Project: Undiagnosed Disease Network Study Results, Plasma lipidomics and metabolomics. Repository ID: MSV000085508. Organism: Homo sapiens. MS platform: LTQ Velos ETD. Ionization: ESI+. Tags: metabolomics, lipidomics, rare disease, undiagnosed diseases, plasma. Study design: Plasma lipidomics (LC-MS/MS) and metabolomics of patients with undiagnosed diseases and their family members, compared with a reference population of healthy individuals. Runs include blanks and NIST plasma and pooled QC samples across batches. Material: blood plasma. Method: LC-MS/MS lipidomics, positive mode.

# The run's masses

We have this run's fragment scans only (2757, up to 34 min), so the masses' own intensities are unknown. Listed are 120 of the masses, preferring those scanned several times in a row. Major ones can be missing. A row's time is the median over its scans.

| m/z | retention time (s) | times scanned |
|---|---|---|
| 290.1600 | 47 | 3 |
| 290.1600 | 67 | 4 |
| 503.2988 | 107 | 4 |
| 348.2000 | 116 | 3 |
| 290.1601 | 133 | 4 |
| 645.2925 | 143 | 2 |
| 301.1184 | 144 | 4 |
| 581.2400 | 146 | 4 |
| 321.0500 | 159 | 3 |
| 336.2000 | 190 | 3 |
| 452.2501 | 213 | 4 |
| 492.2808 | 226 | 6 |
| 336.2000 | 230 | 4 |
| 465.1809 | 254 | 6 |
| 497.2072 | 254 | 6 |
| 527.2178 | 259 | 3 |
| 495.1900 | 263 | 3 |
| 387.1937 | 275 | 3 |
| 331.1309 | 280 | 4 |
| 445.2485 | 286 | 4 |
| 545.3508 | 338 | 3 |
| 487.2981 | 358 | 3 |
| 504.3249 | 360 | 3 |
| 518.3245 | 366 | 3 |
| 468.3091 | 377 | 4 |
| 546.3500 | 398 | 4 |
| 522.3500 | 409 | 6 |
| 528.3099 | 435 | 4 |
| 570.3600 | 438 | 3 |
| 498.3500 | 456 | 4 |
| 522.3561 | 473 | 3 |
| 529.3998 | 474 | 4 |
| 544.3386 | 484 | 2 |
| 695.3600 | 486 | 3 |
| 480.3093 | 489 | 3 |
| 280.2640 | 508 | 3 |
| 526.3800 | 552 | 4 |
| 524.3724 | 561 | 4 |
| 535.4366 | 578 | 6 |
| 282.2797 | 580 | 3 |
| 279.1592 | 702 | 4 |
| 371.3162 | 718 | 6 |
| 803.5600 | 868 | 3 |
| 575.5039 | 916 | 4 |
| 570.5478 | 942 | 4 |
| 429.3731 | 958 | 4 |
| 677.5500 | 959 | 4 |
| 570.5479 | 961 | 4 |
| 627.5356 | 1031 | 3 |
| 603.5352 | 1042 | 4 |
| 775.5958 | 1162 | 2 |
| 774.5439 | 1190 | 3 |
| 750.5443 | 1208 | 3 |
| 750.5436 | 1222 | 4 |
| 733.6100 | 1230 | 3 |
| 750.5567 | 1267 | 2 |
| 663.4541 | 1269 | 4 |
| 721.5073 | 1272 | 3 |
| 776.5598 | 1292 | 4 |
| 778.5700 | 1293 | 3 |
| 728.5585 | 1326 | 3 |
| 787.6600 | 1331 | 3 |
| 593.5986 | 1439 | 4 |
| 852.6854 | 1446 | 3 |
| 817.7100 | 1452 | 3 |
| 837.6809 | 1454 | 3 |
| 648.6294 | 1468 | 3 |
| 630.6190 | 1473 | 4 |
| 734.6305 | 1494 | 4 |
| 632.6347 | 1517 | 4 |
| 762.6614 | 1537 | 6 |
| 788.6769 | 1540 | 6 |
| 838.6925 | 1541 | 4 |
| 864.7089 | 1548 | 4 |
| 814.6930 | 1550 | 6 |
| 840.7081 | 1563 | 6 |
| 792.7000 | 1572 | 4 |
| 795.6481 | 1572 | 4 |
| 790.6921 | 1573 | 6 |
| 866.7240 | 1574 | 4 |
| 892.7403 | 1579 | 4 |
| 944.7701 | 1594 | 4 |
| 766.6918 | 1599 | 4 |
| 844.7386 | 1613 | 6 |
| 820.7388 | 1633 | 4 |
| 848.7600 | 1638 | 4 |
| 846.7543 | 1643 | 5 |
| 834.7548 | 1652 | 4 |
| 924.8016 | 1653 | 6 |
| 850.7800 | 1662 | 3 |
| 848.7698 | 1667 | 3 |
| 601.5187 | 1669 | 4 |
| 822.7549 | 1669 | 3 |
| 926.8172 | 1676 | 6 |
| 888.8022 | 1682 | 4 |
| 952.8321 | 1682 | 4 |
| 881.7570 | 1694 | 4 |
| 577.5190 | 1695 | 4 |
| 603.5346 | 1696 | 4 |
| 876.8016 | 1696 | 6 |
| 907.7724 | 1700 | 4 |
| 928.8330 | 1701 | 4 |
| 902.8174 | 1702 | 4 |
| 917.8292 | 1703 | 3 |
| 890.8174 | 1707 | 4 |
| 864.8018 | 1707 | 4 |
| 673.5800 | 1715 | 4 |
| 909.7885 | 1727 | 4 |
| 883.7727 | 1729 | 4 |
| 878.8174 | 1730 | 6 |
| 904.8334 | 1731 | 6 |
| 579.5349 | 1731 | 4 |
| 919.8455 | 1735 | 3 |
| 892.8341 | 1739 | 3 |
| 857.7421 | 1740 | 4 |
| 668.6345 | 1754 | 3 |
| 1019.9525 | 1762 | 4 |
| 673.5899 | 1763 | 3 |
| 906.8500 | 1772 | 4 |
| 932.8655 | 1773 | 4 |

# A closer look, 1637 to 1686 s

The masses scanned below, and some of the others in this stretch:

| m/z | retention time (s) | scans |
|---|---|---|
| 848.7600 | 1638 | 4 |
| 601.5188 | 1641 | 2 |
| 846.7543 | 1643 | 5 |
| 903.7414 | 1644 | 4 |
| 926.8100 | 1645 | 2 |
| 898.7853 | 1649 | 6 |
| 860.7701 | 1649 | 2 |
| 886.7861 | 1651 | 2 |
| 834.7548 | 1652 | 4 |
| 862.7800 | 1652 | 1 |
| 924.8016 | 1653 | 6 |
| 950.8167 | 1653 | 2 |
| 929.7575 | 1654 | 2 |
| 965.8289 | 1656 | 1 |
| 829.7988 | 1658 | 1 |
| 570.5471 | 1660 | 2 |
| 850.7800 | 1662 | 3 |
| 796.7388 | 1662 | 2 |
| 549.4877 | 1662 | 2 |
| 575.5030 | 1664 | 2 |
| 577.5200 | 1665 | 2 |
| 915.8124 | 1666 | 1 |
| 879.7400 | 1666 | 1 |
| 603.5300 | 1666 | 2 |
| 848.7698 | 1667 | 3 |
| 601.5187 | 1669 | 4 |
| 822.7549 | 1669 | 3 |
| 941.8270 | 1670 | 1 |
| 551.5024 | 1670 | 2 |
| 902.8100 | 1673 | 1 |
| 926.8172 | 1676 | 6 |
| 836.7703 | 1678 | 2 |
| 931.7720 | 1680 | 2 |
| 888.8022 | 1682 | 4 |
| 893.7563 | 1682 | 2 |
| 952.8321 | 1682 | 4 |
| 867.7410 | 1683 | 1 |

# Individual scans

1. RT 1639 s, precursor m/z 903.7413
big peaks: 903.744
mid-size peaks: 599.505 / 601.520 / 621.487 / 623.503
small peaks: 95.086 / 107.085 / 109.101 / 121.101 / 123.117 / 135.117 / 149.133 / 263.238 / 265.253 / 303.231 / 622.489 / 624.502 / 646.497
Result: Likely formula C57H100O6 ([M+Na]+, ion C57H100NaO6+). Class: Glycerolipids.
Fragment ions: 95.086 C7H11+; 109.101 C8H13+; 263.238 C18H31O+; 265.253 C18H33O+; 599.505 C39H67O4+; 903.744 C57H100NaO6+ precursor

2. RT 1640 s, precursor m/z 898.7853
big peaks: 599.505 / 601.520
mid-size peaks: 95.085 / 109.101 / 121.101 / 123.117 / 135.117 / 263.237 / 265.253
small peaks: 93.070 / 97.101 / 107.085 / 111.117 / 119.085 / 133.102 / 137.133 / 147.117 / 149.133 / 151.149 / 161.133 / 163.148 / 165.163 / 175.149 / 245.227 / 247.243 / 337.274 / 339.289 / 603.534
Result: Comes out with scan 1, and together they fit one molecule, C57H100O6, as [M+Na]+ there and [M+NH4]+ here. [M+NH4]+ of TG 54:5, C57H100O6 (rule-based lipid annotation).
Fragment ions: 93.070 C7H9+; 95.085 C7H11+; 107.085 C8H11+; 109.101 C8H13+; 121.101 C9H13+; 123.117 C9H15+; 135.117 C10H15+; 137.133 C10H17+; 149.133 C11H17+; 161.133 C12H17+; 163.148 C12H19+; 175.149 C13H19+; 245.227 C18H29+; 263.237 C18H31O+; 265.253 C18H33O+; 337.274 C21H37O3+; 599.505 C39H67O4+; 601.520 C39H69O4+; 603.534 C39H71O4+

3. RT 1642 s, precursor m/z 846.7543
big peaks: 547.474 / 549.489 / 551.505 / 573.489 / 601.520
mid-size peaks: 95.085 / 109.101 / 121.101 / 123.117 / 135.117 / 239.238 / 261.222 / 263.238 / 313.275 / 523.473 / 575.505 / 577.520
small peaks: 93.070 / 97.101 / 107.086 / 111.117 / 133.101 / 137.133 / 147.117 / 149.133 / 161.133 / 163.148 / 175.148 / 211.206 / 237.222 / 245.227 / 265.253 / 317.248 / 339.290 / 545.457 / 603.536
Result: Level 3: TG 50:3 | C53H96O6 | [M+NH4]+.
Fragment ions: 93.070 C7H9+; 95.085 C7H11+; 97.101 C7H13+; 107.086 C8H11+; 109.101 C8H13+; 111.117 C8H15+; 121.101 C9H13+; 123.117 C9H15+; 133.101 C10H13+; 135.117 C10H15+; 137.133 C10H17+; 149.133 C11H17+; 161.133 C12H17+; 163.148 C12H19+; 211.206 C14H27O+; 239.238 C16H31O+; 261.222 C18H29O+; 263.238 C18H31O+; 265.253 C18H33O+; 313.275 C19H37O3+; 339.290 C21H39O3+; 523.473 C33H63O4+; 545.457 C35H61O4+; 547.474 C35H63O4+; 549.489 C35H65O4+; 551.505 C35H67O4+; 573.489 C37H65O4+; 575.505 C37H67O4+; 577.520 C37H69O4+; 601.520 C39H69O4+; 603.536 C39H71O4+

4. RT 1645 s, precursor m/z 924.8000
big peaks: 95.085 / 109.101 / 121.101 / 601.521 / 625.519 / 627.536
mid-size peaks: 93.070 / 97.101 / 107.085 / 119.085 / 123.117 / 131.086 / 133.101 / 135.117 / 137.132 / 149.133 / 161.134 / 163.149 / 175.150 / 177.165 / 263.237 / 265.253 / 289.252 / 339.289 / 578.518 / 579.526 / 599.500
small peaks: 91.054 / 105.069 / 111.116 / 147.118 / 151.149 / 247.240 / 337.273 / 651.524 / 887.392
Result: Level 3: TG 56:6 | C59H102O6 | [M+NH4]+. Only the total of carbons and double bonds is known.
Fragment ions: 91.054 C7H7+; 93.070 C7H9+; 95.085 C7H11+; 97.101 C7H13+; 105.069 C8H9+; 107.085 C8H11+; 109.101 C8H13+; 111.116 C8H15+; 119.085 C9H11+; 121.101 C9H13+; 123.117 C9H15+; 131.086 C10H11+; 133.101 C10H13+; 135.117 C10H15+; 137.132 C10H17+; 147.118 C11H15+; 149.133 C11H17+; 151.149 C11H19+; 163.149 C12H19+; 177.165 C13H21+; 263.237 C18H31O+; 265.253 C18H33O+; 289.252 C20H33O+; 337.273 C21H37O3+; 339.289 C21H39O3+; 601.521 C39H69O4+; 625.519 C41H69O4+; 627.536 C41H71O4+

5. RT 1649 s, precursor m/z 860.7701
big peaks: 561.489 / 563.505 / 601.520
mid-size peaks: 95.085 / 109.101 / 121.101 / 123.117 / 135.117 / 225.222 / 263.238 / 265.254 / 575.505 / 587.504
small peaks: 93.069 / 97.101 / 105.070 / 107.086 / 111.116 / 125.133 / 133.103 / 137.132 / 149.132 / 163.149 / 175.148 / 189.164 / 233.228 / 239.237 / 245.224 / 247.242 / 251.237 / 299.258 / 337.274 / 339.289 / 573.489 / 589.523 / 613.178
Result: triacylglycerol; TG 51:3; C54H98O6; [M+NH4]+.
Fragment ions: 95.085 C7H11+; 97.101 C7H13+; 107.086 C8H11+; 109.101 C8H13+; 121.101 C9H13+; 123.117 C9H15+; 135.117 C10H15+; 137.132 C10H17+; 149.132 C11H17+; 225.222 C15H29O+; 247.242 C18H31+; 251.237 C17H31O+; 263.238 C18H31O+; 265.254 C18H33O+; 339.289 C21H39O3+; 561.489 C36H65O4+; 563.505 C36H67O4+; 575.505 C37H67O4+; 587.504 C38H67O4+; 601.520 C39H69O4+

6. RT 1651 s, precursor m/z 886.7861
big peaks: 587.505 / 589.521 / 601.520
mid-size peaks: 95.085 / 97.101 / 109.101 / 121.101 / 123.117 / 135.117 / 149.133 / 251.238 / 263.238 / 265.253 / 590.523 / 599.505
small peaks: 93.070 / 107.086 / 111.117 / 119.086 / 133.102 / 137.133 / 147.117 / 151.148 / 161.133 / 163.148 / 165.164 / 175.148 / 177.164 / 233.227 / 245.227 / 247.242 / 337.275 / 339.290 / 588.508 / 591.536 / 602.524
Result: [M+NH4]+ of TG 53:4, C56H100O6 (rule-based lipid annotation).
Fragment ions: 93.070 C7H9+; 95.085 C7H11+; 97.101 C7H13+; 107.086 C8H11+; 109.101 C8H13+; 111.117 C8H15+; 121.101 C9H13+; 123.117 C9H15+; 135.117 C10H15+; 137.133 C10H17+; 149.133 C11H17+; 151.148 C11H19+; 163.148 C12H19+; 233.227 C17H29+; 245.227 C18H29+; 247.242 C18H31+; 251.238 C17H31O+; 263.238 C18H31O+; 265.253 C18H33O+; 337.275 C21H37O3+; 339.290 C21H39O3+; 587.505 C38H67O4+; 589.521 C38H69O4+; 591.536 C38H71O4+; 599.505 C39H67O4+; 601.520 C39H69O4+

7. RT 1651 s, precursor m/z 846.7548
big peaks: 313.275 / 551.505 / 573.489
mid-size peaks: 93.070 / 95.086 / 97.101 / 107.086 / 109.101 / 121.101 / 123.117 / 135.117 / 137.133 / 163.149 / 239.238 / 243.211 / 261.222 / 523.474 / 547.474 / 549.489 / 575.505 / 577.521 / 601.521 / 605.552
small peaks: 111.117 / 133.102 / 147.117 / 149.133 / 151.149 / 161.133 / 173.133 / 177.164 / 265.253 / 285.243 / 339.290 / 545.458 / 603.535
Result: [M+NH4]+ of TG 50:3, C53H96O6 (rule-based lipid annotation).
Fragment ions: 93.070 C7H9+; 95.086 C7H11+; 97.101 C7H13+; 107.086 C8H11+; 109.101 C8H13+; 111.117 C8H15+; 121.101 C9H13+; 123.117 C9H15+; 133.102 C10H13+; 135.117 C10H15+; 137.133 C10H17+; 149.133 C11H17+; 151.149 C11H19+; 161.133 C12H17+; 163.149 C12H19+; 177.164 C13H21+; 239.238 C16H31O+; 243.211 C18H27+; 261.222 C18H29O+; 265.253 C18H33O+; 285.243 C17H33O3+; 313.275 C19H37O3+; 339.290 C21H39O3+; 523.474 C33H63O4+; 545.458 C35H61O4+; 547.474 C35H63O4+; 549.489 C35H65O4+; 551.505 C35H67O4+; 573.489 C37H65O4+; 575.505 C37H67O4+; 577.521 C37H69O4+; 601.521 C39H69O4+; 603.535 C39H71O4+; 605.552 C39H73O4+

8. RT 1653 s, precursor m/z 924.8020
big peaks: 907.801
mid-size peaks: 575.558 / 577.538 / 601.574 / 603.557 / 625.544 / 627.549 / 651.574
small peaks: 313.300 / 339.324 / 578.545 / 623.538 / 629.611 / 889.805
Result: Composition C59H106NO6+; not identified further.
Fragment ions: 575.558 C42H71+; 577.538 C41H69O+; 601.574 C44H73+; 603.557 C36H75O6+; 625.544 C41H71NO3+•; 651.574 C44H75O3+; 907.801 C59H105NO5+•

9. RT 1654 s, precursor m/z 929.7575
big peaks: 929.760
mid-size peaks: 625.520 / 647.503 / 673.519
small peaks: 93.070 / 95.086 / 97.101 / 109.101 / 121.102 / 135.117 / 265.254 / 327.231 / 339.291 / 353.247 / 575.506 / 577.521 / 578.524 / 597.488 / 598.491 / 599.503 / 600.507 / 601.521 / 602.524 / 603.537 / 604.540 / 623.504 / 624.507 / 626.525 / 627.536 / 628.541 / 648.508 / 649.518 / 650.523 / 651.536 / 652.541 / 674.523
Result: Comes out with scan 4, and the two masses fit one molecule, C59H102O6, as [M+NH4]+ there and [M+Na]+ here. The ion is then C59H102NaO6+.
Fragment ions: 93.070 C7H9+; 95.086 C7H11+; 97.101 C7H13+; 109.101 C8H13+; 121.102 C9H13+; 135.117 C10H15+; 265.254 C18H33O+; 327.231 C20H32NaO2+; 339.291 C21H39O3+; 575.506 C37H67O4+; 577.521 C37H69O4+; 601.521 C39H69O4+; 603.537 C39H71O4+; 651.536 C43H71O4+; 673.519 C43H70NaO4+; 929.760 C59H102NaO6+ precursor

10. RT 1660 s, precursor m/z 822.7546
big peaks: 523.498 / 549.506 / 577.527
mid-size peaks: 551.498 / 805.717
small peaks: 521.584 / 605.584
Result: Tentative composition C51H100NO6+. This scan alone may not settle the call.

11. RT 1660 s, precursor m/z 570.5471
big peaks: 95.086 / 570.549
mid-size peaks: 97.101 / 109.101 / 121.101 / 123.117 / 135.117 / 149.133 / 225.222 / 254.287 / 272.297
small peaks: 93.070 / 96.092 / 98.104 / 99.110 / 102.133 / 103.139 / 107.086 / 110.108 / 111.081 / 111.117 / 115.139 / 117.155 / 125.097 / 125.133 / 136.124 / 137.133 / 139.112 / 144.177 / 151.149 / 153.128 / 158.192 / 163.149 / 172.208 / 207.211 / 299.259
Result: Tentative composition C35H72NO4+. This scan alone may not settle the call.
Fragment ions: 93.070 C7H9+; 95.086 C7H11+; 97.101 C7H13+; 107.086 C8H11+; 109.101 C8H13+; 111.081 C7H11O+; 111.117 C8H15+; 121.101 C9H13+; 123.117 C9H15+; 125.133 C9H17+; 135.117 C10H15+; 137.133 C10H17+; 139.112 C9H15O+; 149.133 C11H17+; 151.149 C11H19+; 153.128 C10H17O+; 163.149 C12H19+; 207.211 C15H27+; 225.222 C15H29O+; 299.259 C18H35O3+; 570.549 C35H72NO4+ precursor

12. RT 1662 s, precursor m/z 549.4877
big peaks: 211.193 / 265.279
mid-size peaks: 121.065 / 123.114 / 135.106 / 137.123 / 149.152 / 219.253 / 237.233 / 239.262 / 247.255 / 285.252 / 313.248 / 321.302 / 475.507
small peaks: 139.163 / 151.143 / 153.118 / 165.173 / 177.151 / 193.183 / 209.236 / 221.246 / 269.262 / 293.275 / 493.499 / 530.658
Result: Composition C35H65O4+; not identified further. This scan alone may not settle the call.

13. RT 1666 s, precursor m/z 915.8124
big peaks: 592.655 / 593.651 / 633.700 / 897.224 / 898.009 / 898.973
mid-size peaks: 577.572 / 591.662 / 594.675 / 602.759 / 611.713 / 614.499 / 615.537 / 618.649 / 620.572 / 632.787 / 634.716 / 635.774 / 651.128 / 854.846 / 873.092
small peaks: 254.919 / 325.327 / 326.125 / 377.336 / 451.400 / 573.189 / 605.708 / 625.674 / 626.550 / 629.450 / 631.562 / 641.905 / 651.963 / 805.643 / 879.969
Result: Tentative composition C57H107N2O6+. This ion alone may not settle the call.

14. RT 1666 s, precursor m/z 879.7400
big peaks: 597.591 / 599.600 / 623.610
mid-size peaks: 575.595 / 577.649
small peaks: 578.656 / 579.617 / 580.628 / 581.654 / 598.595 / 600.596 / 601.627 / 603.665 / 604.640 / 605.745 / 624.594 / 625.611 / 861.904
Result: Composition C55H100NaO6+; not identified further. Class: Glycerolipids. This scan alone may not settle the call.
Fragment ions: 599.600 C38H79O4+; 623.610 C42H80NaO+

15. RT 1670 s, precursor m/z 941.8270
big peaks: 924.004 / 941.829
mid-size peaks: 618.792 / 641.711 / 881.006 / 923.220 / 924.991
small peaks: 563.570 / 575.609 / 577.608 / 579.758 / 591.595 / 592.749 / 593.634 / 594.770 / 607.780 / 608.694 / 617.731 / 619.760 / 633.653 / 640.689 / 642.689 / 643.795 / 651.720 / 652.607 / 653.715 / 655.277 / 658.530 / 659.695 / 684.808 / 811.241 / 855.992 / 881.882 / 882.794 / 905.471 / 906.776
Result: Tentative composition C59H109N2O6+. This ion alone may not settle the call.

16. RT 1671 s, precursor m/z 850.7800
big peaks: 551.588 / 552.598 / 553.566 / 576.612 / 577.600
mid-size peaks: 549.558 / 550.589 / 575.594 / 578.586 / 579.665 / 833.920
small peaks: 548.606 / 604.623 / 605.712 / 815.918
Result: Tentative composition C53H102NO6+. What was isolated is the M+2 isotope of that ion.

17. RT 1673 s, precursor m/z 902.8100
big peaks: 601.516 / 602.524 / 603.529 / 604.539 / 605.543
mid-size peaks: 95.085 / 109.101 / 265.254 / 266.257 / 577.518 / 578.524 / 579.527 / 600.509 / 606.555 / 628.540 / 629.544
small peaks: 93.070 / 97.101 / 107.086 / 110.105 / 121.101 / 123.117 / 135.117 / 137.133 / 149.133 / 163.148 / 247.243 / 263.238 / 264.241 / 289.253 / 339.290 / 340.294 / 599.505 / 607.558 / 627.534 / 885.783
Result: Composition C57H106NO6+; not identified further. What was isolated is the M+2 isotope of that ion.

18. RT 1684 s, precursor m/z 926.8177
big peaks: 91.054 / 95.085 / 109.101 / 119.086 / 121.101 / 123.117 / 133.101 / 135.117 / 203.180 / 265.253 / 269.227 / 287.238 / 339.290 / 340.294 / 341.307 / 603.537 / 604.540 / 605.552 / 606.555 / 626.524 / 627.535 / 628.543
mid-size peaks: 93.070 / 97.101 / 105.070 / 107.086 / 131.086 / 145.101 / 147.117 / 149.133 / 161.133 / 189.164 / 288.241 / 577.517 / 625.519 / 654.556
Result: Level 3: TG 56:5 | C59H104O6 | [M+NH4]+.
Fragment ions: 91.054 C7H7+; 93.070 C7H9+; 95.085 C7H11+; 97.101 C7H13+; 105.070 C8H9+; 107.086 C8H11+; 109.101 C8H13+; 119.086 C9H11+; 121.101 C9H13+; 123.117 C9H15+; 131.086 C10H11+; 133.101 C10H13+; 135.117 C10H15+; 145.101 C11H13+; 147.117 C11H15+; 149.133 C11H17+; 161.133 C12H17+; 189.164 C14H21+; 203.180 C15H23+; 265.253 C18H33O+; 269.227 C20H29+; 287.238 C20H31O+; 339.290 C21H39O3+; 341.307 C21H41O3+; 603.537 C39H71O4+; 605.552 C39H73O4+; 625.519 C41H69O4+; 627.535 C41H71O4+; 628.543 C41H72O4+•

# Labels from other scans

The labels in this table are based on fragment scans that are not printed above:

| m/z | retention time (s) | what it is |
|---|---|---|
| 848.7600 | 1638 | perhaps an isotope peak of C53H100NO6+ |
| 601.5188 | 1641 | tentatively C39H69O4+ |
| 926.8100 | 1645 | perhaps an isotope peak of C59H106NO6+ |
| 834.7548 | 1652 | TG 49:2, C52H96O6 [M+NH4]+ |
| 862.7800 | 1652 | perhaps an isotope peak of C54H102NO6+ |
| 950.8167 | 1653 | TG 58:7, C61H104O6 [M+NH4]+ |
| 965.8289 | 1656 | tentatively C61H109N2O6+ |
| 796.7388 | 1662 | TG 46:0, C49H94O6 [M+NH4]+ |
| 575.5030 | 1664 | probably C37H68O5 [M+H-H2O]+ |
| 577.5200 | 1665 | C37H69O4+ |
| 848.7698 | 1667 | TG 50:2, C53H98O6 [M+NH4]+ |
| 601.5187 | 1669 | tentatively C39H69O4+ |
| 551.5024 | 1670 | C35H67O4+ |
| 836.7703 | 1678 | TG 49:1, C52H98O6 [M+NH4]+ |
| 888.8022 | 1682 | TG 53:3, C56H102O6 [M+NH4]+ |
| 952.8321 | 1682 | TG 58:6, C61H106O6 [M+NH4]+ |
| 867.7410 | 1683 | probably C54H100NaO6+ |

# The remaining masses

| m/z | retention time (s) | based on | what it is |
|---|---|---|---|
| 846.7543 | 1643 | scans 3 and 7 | TG 50:3, C53H96O6 [M+NH4]+ |
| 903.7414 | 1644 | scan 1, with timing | probably [M+Na]+ of the molecule that gives 898.7853 (TG 54:5) |
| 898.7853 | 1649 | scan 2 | TG 54:5, C57H100O6 [M+NH4]+ |
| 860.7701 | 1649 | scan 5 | TG 51:3, C54H98O6 [M+NH4]+ |
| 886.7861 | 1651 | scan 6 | TG 53:4, C56H100O6 [M+NH4]+ |
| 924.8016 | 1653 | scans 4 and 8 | TG 56:6, C59H102O6 [M+NH4]+ |
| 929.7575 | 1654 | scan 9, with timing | probably [M+Na]+ of the molecule that gives 924.8016 (TG 56:6) |
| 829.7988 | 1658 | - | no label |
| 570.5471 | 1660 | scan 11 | tentatively C35H72NO4+ |
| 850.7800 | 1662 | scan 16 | perhaps an isotope peak of C53H102NO6+ |
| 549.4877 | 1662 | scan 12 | probably C35H65O4+ |
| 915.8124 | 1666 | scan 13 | tentatively C57H107N2O6+ |
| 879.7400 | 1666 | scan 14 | probably C55H100NaO6+ |
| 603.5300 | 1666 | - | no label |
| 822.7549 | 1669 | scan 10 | tentatively C51H100NO6+ |
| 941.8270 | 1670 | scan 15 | tentatively C59H109N2O6+ |
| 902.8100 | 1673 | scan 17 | perhaps an isotope peak of C57H106NO6+ |
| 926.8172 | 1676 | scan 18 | TG 56:5, C59H104O6 [M+NH4]+ |
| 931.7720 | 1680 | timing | probably [M+Na]+ of the molecule that gives 926.8172 (TG 56:5) |
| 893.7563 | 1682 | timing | probably [M+Na]+ of the molecule that gives 888.8022 (TG 53:3) |

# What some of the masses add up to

- At 1649 s, 2 masses probably come from one molecule, TG 54:5 (C57H100O6): 898.7853 [M+NH4]+ and 903.7414 [M+Na]+.
- At 1653 s, 2 masses probably come from one molecule, TG 56:6 (C59H102O6): 924.8016 [M+NH4]+ and 929.7575 [M+Na]+.
- At 1676 s, 2 masses probably come from one molecule, TG 56:5 (C59H104O6): 926.8172 [M+NH4]+ and 931.7720 [M+Na]+.
- At 1682 s, 2 masses probably come from one molecule, TG 53:3 (C56H102O6): 888.8022 [M+NH4]+ and 893.7563 [M+Na]+.